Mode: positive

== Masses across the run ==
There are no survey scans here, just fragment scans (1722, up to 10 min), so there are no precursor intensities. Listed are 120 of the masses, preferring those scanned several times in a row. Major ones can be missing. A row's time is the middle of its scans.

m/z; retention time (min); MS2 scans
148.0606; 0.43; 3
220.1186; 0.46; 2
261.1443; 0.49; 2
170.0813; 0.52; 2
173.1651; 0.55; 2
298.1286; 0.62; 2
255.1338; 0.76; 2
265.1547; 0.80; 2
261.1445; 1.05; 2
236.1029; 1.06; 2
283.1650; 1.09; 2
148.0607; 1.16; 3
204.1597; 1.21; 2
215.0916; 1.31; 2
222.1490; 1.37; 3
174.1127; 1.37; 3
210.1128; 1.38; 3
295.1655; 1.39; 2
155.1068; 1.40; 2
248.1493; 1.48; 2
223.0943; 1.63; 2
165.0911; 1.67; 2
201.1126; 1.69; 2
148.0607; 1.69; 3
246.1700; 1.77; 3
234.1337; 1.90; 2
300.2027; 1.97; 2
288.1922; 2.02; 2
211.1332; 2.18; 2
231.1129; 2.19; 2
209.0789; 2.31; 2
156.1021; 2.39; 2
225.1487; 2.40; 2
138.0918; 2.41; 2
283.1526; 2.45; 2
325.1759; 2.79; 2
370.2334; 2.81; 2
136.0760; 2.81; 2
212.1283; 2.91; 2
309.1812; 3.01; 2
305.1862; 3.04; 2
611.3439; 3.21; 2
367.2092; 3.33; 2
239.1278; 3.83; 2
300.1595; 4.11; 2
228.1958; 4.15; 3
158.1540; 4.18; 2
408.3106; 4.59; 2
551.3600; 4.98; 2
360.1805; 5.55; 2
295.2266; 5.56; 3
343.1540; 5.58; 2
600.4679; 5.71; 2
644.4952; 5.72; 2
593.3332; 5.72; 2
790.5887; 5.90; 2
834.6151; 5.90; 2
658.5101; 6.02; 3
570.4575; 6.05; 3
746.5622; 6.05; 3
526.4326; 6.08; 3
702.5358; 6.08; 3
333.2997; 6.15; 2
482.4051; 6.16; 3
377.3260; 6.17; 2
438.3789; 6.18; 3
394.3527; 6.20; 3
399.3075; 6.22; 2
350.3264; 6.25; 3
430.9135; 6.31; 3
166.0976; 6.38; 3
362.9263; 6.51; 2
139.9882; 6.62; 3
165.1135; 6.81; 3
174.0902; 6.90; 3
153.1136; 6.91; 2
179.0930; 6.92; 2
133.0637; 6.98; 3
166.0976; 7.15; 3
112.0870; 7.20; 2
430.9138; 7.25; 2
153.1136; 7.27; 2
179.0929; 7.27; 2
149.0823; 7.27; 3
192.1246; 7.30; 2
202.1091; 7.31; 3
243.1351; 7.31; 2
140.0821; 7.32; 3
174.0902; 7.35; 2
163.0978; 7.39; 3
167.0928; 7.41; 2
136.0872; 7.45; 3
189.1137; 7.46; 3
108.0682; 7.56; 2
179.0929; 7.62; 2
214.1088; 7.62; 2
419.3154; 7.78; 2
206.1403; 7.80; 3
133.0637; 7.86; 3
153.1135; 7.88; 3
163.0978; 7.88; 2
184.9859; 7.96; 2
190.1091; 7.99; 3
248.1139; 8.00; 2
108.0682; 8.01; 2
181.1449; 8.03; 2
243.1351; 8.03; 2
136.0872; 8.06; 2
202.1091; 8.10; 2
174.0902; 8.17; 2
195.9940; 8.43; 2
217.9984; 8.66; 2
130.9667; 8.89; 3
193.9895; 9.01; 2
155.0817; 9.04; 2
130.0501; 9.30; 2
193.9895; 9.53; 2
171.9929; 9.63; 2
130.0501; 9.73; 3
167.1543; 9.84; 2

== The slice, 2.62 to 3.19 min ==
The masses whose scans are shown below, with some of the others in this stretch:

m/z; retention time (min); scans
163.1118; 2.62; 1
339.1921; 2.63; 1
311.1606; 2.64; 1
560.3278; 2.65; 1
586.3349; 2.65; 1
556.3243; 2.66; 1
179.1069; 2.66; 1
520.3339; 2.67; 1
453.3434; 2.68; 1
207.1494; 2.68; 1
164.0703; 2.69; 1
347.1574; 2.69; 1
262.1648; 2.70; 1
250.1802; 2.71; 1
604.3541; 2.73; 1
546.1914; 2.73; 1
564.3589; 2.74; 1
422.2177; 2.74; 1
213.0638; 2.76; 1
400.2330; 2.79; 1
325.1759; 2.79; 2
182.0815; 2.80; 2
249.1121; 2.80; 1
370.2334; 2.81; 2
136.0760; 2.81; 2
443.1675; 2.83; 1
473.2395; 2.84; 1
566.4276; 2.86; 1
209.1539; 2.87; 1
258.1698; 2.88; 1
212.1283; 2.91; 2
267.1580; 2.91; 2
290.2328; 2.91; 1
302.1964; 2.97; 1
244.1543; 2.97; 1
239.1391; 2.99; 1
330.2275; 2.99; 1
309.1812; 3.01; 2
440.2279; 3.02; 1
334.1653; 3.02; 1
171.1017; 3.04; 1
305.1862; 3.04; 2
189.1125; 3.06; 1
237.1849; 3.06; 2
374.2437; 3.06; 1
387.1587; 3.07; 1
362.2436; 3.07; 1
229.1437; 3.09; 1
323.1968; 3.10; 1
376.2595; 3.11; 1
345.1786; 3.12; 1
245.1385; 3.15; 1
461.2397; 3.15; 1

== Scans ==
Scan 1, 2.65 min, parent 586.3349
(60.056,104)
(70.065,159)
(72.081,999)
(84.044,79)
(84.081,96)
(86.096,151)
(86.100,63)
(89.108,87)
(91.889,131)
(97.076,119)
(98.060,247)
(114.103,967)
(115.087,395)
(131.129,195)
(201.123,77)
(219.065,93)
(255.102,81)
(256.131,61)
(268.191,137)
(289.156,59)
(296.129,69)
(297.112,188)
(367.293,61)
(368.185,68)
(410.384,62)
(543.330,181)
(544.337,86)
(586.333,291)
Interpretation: Neutral losses: HNCO to 543.330. Low-mass fragments fit 131.129 C5H15N4+, 115.087 C5H11N2O+, 114.103 C5H12N3+, 98.060 C5H8NO+, 97.076 C5H9N2+, 89.108 C4H13N2+, 86.096 C5H12N+, 84.081 C5H10N+, 84.044 C4H6NO+, 72.081 C4H10N+, 70.065 C4H8N+. Possible markers: 86.096 (leucine or isoleucine immonium), 70.065 (proline immonium). Formula: undetermined. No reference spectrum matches.

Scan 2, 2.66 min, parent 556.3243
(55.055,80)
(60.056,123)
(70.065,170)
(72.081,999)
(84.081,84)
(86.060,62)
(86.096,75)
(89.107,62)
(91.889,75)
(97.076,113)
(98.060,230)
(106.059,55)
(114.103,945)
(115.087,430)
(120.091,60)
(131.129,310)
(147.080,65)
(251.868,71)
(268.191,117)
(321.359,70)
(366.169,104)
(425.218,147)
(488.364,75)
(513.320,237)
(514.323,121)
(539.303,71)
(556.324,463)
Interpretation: Ion C28H42N7O5+, likely [M+H]+ of C28H41N7O5; structure open.
Assigned peaks:
- 55.055 C4H7+
- 70.065 C4H8N+
- 72.081 C4H10N+
- 84.081 C5H10N+
- 86.060 C4H8NO+
- 86.096 C5H12N+
- 89.107 C4H13N2+
- 97.076 C5H9N2+
- 98.060 C5H8NO+
- 114.103 C5H12N3+
- 115.087 C5H11N2O+
- 131.129 C5H15N4+
- 147.080 C10H11O+
- 268.191 C15H26NO3+
- 425.218 C23H29N4O4+
- 513.320 C27H41N6O4+ (HNCO lost)
- 556.324 C28H42N7O5+ (precursor)

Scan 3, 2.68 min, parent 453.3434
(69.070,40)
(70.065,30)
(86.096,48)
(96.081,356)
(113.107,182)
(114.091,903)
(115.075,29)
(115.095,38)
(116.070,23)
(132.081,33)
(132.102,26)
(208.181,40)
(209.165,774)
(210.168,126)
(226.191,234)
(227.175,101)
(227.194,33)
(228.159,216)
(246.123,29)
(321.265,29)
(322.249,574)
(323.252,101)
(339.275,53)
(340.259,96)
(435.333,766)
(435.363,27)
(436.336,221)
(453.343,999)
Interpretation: The ion is C24H45N4O4+. Likely class: Lactams.
Assigned peaks:
- 69.070 C5H9+
- 86.096 C5H12N+
- 96.081 C6H10N+
- 113.107 C6H13N2+
- 114.091 C6H12NO+
- 208.181 C12H22N3+
- 209.165 C12H21N2O+
- 226.191 C12H24N3O+
- 227.175 C12H23N2O2+
- 228.159 C12H22NO3+
- 322.249 C18H32N3O2+
- 339.275 C18H35N4O2+
- 340.259 C18H34N3O3+
- 435.333 C24H43N4O3+ (H2O lost)
- 453.343 C24H45N4O4+ (precursor)

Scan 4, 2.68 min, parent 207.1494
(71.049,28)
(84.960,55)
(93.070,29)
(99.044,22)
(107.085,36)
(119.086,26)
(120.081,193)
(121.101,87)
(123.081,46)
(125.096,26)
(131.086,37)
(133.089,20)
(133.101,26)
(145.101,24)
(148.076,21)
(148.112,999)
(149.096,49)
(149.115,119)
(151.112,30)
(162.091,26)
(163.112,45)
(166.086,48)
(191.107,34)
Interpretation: The ion is C12H19N2O+. A better scan would help confirm this.
Assigned peaks:
- 120.081 C8H10N+ (C4H9NO lost)
- 121.101 C9H13+ (C3H6N2O lost)
- 123.081 C8H11O+ (C4H8N2 lost)
- 148.112 C10H14N+ (C2H5NO lost)
- 149.096 C10H13O+ (C2H6N2 lost)
- 163.112 C11H15O+ (CH4N2 lost)

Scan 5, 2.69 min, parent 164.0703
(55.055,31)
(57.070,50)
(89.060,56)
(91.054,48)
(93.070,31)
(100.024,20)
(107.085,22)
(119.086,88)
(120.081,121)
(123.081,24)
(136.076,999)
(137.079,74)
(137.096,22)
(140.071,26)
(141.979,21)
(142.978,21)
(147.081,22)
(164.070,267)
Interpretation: The ion is C9H10NO2+.
Assigned peaks:
- 91.054 C7H7+ (C2H3NO2 lost)
- 120.081 C8H10N+ (CO2 lost)
- 136.076 C8H10NO+ (CO lost)
- 164.070 C9H10NO2+ (precursor)

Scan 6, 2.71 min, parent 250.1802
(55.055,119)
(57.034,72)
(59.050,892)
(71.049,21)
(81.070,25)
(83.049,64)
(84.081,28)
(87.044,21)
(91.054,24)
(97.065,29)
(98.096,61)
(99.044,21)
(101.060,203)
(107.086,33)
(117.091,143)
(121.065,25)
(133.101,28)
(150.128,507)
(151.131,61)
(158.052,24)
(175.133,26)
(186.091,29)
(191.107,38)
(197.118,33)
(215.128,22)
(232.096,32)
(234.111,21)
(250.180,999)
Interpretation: The ion is C15H24NO2+.
Assigned peaks:
- 55.055 C4H7+
- 57.034 C3H5O+
- 59.050 C3H7O+
- 83.049 C5H7O+
- 98.096 C6H12N+
- 101.060 C5H9O2+
- 117.091 C6H13O2+
- 150.128 C10H16N+
- 191.107 C12H15O2+ (C3H9N lost)
- 250.180 C15H24NO2+ (precursor)

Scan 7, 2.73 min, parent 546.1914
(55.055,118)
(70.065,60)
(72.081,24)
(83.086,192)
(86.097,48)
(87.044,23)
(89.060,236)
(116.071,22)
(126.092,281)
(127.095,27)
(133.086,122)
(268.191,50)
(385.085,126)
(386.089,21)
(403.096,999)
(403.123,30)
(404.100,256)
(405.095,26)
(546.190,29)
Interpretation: Low-mass fragments fit 133.086 C6H13O3+, 126.092 C7H12NO+, 89.060 C4H9O2+, 83.086 C6H11+, 70.065 C4H8N+, 55.055 C4H7+. Possible markers: 89.060 (polyethylene glycol unit). Formula: undetermined. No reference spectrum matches.

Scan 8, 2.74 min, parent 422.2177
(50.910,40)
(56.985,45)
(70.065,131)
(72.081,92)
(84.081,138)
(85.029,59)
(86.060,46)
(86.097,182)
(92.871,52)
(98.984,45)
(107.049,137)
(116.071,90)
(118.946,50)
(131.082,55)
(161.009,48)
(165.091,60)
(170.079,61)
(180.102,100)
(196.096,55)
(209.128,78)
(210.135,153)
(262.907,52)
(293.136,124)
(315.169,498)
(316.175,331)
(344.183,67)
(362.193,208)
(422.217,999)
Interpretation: Tentative composition C22H32NO7+. A better scan would help confirm this.
Assigned peaks:
- 85.029 C4H5O2+
- 107.049 C7H7O+
- 161.009 C5H5O6+
- 165.091 C10H13O2+
- 180.102 C10H14NO2+
- 196.096 C10H14NO3+
- 316.175 C15H26NO6+
- 344.183 C17H28O7+•
- 422.217 C22H32NO7+ (precursor)

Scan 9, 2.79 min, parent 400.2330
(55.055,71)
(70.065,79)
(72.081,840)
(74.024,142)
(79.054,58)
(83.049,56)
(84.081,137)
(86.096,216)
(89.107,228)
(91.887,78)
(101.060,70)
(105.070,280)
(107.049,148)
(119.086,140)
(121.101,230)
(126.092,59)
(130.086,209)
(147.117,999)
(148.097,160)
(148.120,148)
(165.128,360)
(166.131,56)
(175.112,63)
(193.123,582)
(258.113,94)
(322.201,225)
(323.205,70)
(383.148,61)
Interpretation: Tentative composition C20H34NO7+.
Assigned peaks:
- 55.055 C4H7+
- 70.065 C4H8N+
- 72.081 C4H10N+
- 74.024 C2H4NO2+
- 79.054 C6H7+
- 83.049 C5H7O+
- 84.081 C5H10N+
- 86.096 C5H12N+
- 101.060 C5H9O2+
- 105.070 C8H9+
- 107.049 C7H7O+
- 119.086 C9H11+
- 121.101 C9H13+
- 126.092 C7H12NO+
- 130.086 C6H12NO2+
- 147.117 C11H15+
- 148.097 C6H14NO3+
- 165.128 C11H17O+
- 175.112 C12H15O+
- 193.123 C12H17O2+
- 322.201 C18H28NO4+ (C2H6O3 lost)

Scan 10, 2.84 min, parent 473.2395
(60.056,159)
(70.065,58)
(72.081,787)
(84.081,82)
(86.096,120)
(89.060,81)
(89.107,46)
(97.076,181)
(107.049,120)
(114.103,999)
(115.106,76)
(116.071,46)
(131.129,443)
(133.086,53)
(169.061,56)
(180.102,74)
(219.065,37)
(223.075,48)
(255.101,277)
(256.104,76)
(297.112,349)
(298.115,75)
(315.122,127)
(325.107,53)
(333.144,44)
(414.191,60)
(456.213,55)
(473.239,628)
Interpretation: Ion C24H33N4O6+, likely [M+H]+ of C24H32N4O6; structure open.
Assigned peaks:
- 70.065 C4H8N+
- 72.081 C4H10N+
- 84.081 C5H10N+
- 86.096 C5H12N+
- 89.107 C4H13N2+
- 97.076 C5H9N2+
- 107.049 C7H7O+
- 114.103 C5H12N3+
- 116.071 C5H10NO2+
- 131.129 C5H15N4+
- 169.061 C7H9N2O3+
- 180.102 C10H14NO2+
- 223.075 C15H11O2+
- 255.101 C16H15O3+
- 297.112 C18H17O4+
- 315.122 C18H19O5+
- 325.107 C19H17O5+
- 333.144 C17H21N2O5+
- 414.191 C23H28NO6+ (CH5N3 lost)
- 456.213 C24H30N3O6+ (NH3 lost)
- 473.239 C24H33N4O6+ (precursor)

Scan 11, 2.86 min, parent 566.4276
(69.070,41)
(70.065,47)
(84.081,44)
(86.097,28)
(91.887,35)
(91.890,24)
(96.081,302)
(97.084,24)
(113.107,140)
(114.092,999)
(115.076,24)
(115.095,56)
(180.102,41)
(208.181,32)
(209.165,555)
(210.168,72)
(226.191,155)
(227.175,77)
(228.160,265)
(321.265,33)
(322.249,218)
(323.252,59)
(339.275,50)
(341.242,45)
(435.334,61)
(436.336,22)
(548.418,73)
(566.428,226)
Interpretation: Tentatively O=C1CCCCCNC(=O)CCCCCNC(=O)CCCCCNC(=O)CCCCCNC(=O)CCCCCN1 (C30H55N5O5, [M+H]+).
Chance of each structure for C30H55N5O5 [M+H]+:
- O=C1CCCCCNC(=O)CCCCCNC(=O)CCCCCNC(=O)CCCCCNC(=O)CCCCCN1, p=0.55
- other, p=0.45
Assigned peaks:
- 69.070 C5H9+
- 70.065 C4H8N+
- 84.081 C5H10N+
- 96.081 C6H10N+
- 113.107 C6H13N2+
- 114.092 C6H12NO+
- 180.102 C10H14NO2+
- 209.165 C12H21N2O+
- 226.191 C12H24N3O+
- 227.175 C12H23N2O2+
- 228.160 C12H22NO3+
- 322.249 C18H32N3O2+
- 339.275 C18H35N4O2+
- 435.334 C24H43N4O3+
- 548.418 C30H54N5O4+ (H2O lost)
- 566.428 C30H56N5O5+ (precursor)

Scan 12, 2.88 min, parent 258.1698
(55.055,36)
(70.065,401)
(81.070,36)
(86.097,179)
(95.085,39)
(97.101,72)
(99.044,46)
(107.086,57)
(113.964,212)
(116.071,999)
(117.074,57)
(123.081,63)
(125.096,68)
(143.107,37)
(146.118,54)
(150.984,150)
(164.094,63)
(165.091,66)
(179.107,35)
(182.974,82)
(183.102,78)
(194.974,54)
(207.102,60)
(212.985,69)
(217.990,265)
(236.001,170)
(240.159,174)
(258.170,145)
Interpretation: Ion C13H24NO4+, likely [M+H]+ of C13H23NO4; structure open. Likely class: Carboxylic acids and derivatives.
Chance of each structure for C13H23NO4 [M+H]+:
- CCCCCC(O)CC(=O)N1CCCC1C(=O)O (in silico), p=0.13
- other, p=0.87
Assigned peaks:
- 70.065 C4H8N+
- 86.097 C5H12N+
- 97.101 C7H13+
- 99.044 C5H7O2+
- 107.086 C8H11+
- 116.071 C5H10NO2+
- 123.081 C8H11O+
- 125.096 C8H13O+
- 146.118 C7H16NO2+
- 165.091 C10H13O2+
- 183.102 C10H15O3+ (C3H9NO lost)
- 240.159 C13H22NO3+ (H2O lost)
- 258.170 C13H24NO4+ (precursor)

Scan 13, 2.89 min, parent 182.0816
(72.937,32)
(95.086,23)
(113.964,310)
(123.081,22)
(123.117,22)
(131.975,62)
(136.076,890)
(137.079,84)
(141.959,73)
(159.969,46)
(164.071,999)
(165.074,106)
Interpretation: Ion C9H12NO3+, likely [M+H]+ of C9H11NO3; structure open.
Assigned peaks:
- 136.076 C8H10NO+ (CH2O2 lost)
- 164.071 C9H10NO2+ (H2O lost)

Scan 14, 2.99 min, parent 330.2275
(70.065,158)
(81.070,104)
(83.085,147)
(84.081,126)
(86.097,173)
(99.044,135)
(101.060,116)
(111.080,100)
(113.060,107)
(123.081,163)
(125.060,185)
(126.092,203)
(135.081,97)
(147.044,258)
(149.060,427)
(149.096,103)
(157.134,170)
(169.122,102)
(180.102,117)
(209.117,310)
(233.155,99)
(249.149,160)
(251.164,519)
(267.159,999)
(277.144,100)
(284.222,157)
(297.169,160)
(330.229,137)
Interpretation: The ion is C17H32NO5+.
Chance of each structure for C17H28O5 [M+NH4]+:
- Arteether, CCOC1OC2OC3(C)CCC4C(C)CCC(C1C)C24OO3, p=0.19
- 2-[2-(2-hydroxyethoxy)ethoxy]ethyl adamantane-1-carboxylate, O=C(OCCOCCOCCO)C12CC3CC(CC(C3)C1)C2, p=0.03
- 11-(2-hydroxy-3,4-dimethyl-5-oxofuran-2-yl)undecanoic acid, CC1=C(C)C(O)(CCCCCCCCCCC(=O)O)OC1=O, p=0.03
- other, p=0.75
Assigned peaks:
- 70.065 C4H8N+
- 81.070 C6H9+
- 83.085 C6H11+
- 84.081 C5H10N+
- 86.097 C5H12N+
- 99.044 C5H7O2+
- 101.060 C5H9O2+
- 111.080 C7H11O+
- 113.060 C6H9O2+
- 123.081 C8H11O+
- 125.060 C7H9O2+
- 126.092 C7H12NO+
- 135.081 C9H11O+
- 147.044 C9H7O2+
- 149.060 C9H9O2+
- 149.096 C10H13O+
- 169.122 C10H17O2+
- 180.102 C10H14NO2+
- 233.155 C15H21O2+
- 249.149 C15H21O3+
- 251.164 C15H23O3+
- 267.159 C15H23O4+
- 284.222 C16H30NO3+ (CH2O2 lost)
- 330.229 C17H32NO5+ (precursor)

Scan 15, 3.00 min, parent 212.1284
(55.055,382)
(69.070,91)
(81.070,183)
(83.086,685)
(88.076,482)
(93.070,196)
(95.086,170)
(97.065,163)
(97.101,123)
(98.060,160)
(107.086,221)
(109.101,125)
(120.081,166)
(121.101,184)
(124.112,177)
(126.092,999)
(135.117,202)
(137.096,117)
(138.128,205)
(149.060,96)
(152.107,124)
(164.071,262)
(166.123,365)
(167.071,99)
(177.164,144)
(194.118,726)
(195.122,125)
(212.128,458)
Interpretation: The ion is C11H18NO3+.
Assigned peaks:
- 55.055 C4H7+
- 69.070 C5H9+
- 81.070 C6H9+
- 83.086 C6H11+
- 88.076 C4H10NO+
- 93.070 C7H9+
- 95.086 C7H11+
- 97.065 C6H9O+
- 97.101 C7H13+
- 98.060 C5H8NO+
- 107.086 C8H11+
- 109.101 C8H13+
- 120.081 C8H10N+ (C3H8O3 lost)
- 121.101 C9H13+ (C2H5NO3 lost)
- 124.112 C8H14N+ (C3H4O3 lost)
- 126.092 C7H12NO+ (C4H6O2 lost)
- 135.117 C10H15+ (CH3NO3 lost)
- 137.096 C9H13O+ (C2H5NO2 lost)
- 138.128 C9H16N+ (C2H2O3 lost)
- 149.060 C9H9O2+
- 152.107 C9H14NO+ (C2H4O2 lost)
- 164.071 C9H10NO2+
- 166.123 C10H16NO+ (CH2O2 lost)
- 167.071 C9H11O3+ (C2H7N lost)
- 194.118 C11H16NO2+ (H2O lost)
- 212.128 C11H18NO3+ (precursor)

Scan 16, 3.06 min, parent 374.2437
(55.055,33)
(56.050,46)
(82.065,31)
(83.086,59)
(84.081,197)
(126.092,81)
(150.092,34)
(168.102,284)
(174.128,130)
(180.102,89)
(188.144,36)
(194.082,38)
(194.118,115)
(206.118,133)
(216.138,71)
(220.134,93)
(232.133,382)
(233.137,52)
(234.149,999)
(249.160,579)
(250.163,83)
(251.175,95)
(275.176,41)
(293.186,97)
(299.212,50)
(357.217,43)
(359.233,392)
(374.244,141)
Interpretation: Tentative composition C21H32N3O3+.
Assigned peaks:
- 56.050 C3H6N+
- 83.086 C6H11+
- 84.081 C5H10N+
- 126.092 C7H12NO+
- 168.102 C9H14NO2+
- 174.128 C12H16N+
- 180.102 C10H14NO2+
- 194.118 C11H16NO2+
- 206.118 C12H16NO2+
- 216.138 C14H18NO+
- 220.134 C13H18NO2+
- 232.133 C14H18NO2+
- 234.149 C14H20NO2+
- 249.160 C14H21N2O2+
- 251.175 C14H23N2O2+
- 275.176 C16H23N2O2+ (C5H9NO lost)
- 293.186 C16H25N2O3+ (C5H7N lost)
- 299.212 C19H27N2O+ (C2H5NO2 lost)
- 357.217 C21H29N2O3+ (NH3 lost)
- 374.244 C21H32N3O3+ (precursor)

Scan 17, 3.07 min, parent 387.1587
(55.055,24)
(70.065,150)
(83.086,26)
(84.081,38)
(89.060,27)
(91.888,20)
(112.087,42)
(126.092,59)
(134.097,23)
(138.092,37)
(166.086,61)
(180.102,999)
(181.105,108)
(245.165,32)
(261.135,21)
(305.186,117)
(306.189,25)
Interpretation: Low-mass fragments fit 126.092 C7H12NO+, 70.065 C4H8N+. Possible markers: 70.065 (proline immonium). Tentative formulas, best first: C17H27N2O6S+, score 0.14. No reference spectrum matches.

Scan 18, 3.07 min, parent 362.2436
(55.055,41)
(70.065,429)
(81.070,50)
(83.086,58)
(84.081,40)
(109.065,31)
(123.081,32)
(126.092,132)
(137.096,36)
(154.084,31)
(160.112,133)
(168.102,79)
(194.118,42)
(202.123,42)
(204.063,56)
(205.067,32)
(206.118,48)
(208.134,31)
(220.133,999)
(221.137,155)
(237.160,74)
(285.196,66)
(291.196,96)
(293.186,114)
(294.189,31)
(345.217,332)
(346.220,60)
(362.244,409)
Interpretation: Formula C20H31N3O3 ([M+H]+), rings plus double bonds: 7. No structure assigned.
Assigned peaks:
- 55.055 C4H7+
- 70.065 C4H8N+
- 81.070 C6H9+
- 83.086 C6H11+
- 84.081 C5H10N+
- 126.092 C7H12NO+
- 160.112 C11H14N+
- 168.102 C9H14NO2+
- 194.118 C11H16NO2+
- 202.123 C13H16NO+
- 206.118 C12H16NO2+
- 220.133 C13H18NO2+
- 237.160 C13H21N2O2+
- 285.196 C18H25N2O+ (C2H7NO2 lost)
- 291.196 C18H27O3+ (C2H5N3 lost)
- 293.186 C16H25N2O3+ (C4H7N lost)
- 345.217 C20H29N2O3+ (NH3 lost)
- 362.244 C20H32N3O3+ (precursor)

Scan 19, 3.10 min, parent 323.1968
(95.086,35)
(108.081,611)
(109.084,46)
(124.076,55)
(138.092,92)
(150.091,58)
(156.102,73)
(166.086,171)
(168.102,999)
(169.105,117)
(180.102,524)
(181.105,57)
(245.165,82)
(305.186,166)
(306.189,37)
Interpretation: Tentative composition C17H27N2O4+.
Assigned peaks:
- 108.081 C7H10N+
- 124.076 C7H10NO+
- 138.092 C8H12NO+
- 150.091 C9H12NO+
- 156.102 C8H14NO2+
- 166.086 C9H12NO2+
- 168.102 C9H14NO2+
- 180.102 C10H14NO2+
- 245.165 C15H21N2O+ (C2H6O3 lost)
- 305.186 C17H25N2O3+ (H2O lost)

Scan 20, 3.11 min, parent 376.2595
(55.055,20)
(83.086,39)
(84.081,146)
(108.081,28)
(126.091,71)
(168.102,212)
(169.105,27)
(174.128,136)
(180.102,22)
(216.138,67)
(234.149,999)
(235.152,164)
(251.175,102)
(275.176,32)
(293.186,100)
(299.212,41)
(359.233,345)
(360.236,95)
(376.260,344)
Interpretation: Ion C21H34N3O3+, likely [M+H]+ of C21H33N3O3; structure open.
Assigned peaks:
- 84.081 C5H10N+
- 126.091 C7H12NO+
- 168.102 C9H14NO2+
- 174.128 C12H16N+
- 216.138 C14H18NO+
- 234.149 C14H20NO2+
- 251.175 C14H23N2O2+
- 293.186 C16H25N2O3+ (C5H9N lost)
- 299.212 C19H27N2O+ (C2H7NO2 lost)
- 359.233 C21H31N2O3+ (NH3 lost)
- 376.260 C21H34N3O3+ (precursor)

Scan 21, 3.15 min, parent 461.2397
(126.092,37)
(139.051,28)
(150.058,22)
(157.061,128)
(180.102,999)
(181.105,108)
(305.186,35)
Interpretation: Low-mass fragments fit 157.061 C6H9N2O3+. Tentative formulas, best first: C23H33N4O6+, score 0.37. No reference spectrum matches.

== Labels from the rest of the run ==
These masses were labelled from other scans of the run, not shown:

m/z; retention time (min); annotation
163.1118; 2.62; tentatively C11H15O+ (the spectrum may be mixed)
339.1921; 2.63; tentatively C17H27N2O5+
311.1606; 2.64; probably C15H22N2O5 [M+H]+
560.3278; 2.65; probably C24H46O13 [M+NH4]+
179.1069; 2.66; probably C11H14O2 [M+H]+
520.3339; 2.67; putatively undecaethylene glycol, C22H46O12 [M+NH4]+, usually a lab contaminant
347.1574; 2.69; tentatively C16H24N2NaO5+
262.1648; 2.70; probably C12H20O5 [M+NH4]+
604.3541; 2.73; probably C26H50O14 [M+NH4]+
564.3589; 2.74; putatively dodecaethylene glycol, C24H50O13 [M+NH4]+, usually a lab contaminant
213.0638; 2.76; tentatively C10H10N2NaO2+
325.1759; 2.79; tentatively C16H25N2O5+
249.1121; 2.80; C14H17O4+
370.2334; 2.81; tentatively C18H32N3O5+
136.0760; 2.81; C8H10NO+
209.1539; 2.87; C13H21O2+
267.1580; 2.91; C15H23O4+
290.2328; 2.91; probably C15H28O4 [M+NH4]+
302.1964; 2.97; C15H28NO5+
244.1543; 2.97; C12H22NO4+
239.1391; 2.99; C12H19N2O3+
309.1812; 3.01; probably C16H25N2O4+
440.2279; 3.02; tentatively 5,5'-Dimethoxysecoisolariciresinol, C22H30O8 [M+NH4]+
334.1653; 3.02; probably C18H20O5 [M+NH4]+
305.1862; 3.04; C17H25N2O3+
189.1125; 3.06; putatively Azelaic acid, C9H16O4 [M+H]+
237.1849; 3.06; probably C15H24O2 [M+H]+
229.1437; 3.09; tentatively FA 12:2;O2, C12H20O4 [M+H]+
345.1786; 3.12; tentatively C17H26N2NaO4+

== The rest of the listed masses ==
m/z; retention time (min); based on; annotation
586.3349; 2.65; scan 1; unknown
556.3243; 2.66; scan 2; probably C28H41N7O5 [M+H]+
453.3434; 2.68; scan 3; C24H45N4O4+
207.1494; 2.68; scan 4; probably C12H19N2O+
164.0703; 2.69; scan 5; C9H10NO2+
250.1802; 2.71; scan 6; C15H24NO2+
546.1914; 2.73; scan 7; unknown
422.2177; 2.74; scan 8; tentatively C22H32NO7+
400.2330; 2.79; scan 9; tentatively C20H34NO7+
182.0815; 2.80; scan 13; probably C9H11NO3 [M+H]+
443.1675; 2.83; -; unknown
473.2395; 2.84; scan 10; probably C24H32N4O6 [M+H]+
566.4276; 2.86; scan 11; tentatively O=C1CCCCCNC(=O)CCCCCNC(=O)CCCCCNC(=O)CCCCCNC(=O)CCCCCN1, C30H55N5O5 [M+H]+, usually a lab contaminant
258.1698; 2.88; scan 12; probably C13H23NO4 [M+H]+
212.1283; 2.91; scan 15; C11H18NO3+
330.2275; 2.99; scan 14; C17H32NO5+
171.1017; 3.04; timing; probably [M+H-H2O]+ of the molecule that gives 189.1125 (putatively Azelaic acid)
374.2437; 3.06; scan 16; tentatively C21H32N3O3+
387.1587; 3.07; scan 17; unknown
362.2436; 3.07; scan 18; probably C20H31N3O3 [M+H]+
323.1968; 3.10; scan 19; tentatively C17H27N2O4+
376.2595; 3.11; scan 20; probably C21H33N3O3 [M+H]+
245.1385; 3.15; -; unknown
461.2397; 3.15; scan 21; unknown

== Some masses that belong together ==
- At 3.06 min, 2 masses probably come from one molecule, putatively Azelaic acid (C9H16O4): 189.1125 [M+H]+ and 171.1017 [M+H-H2O]+.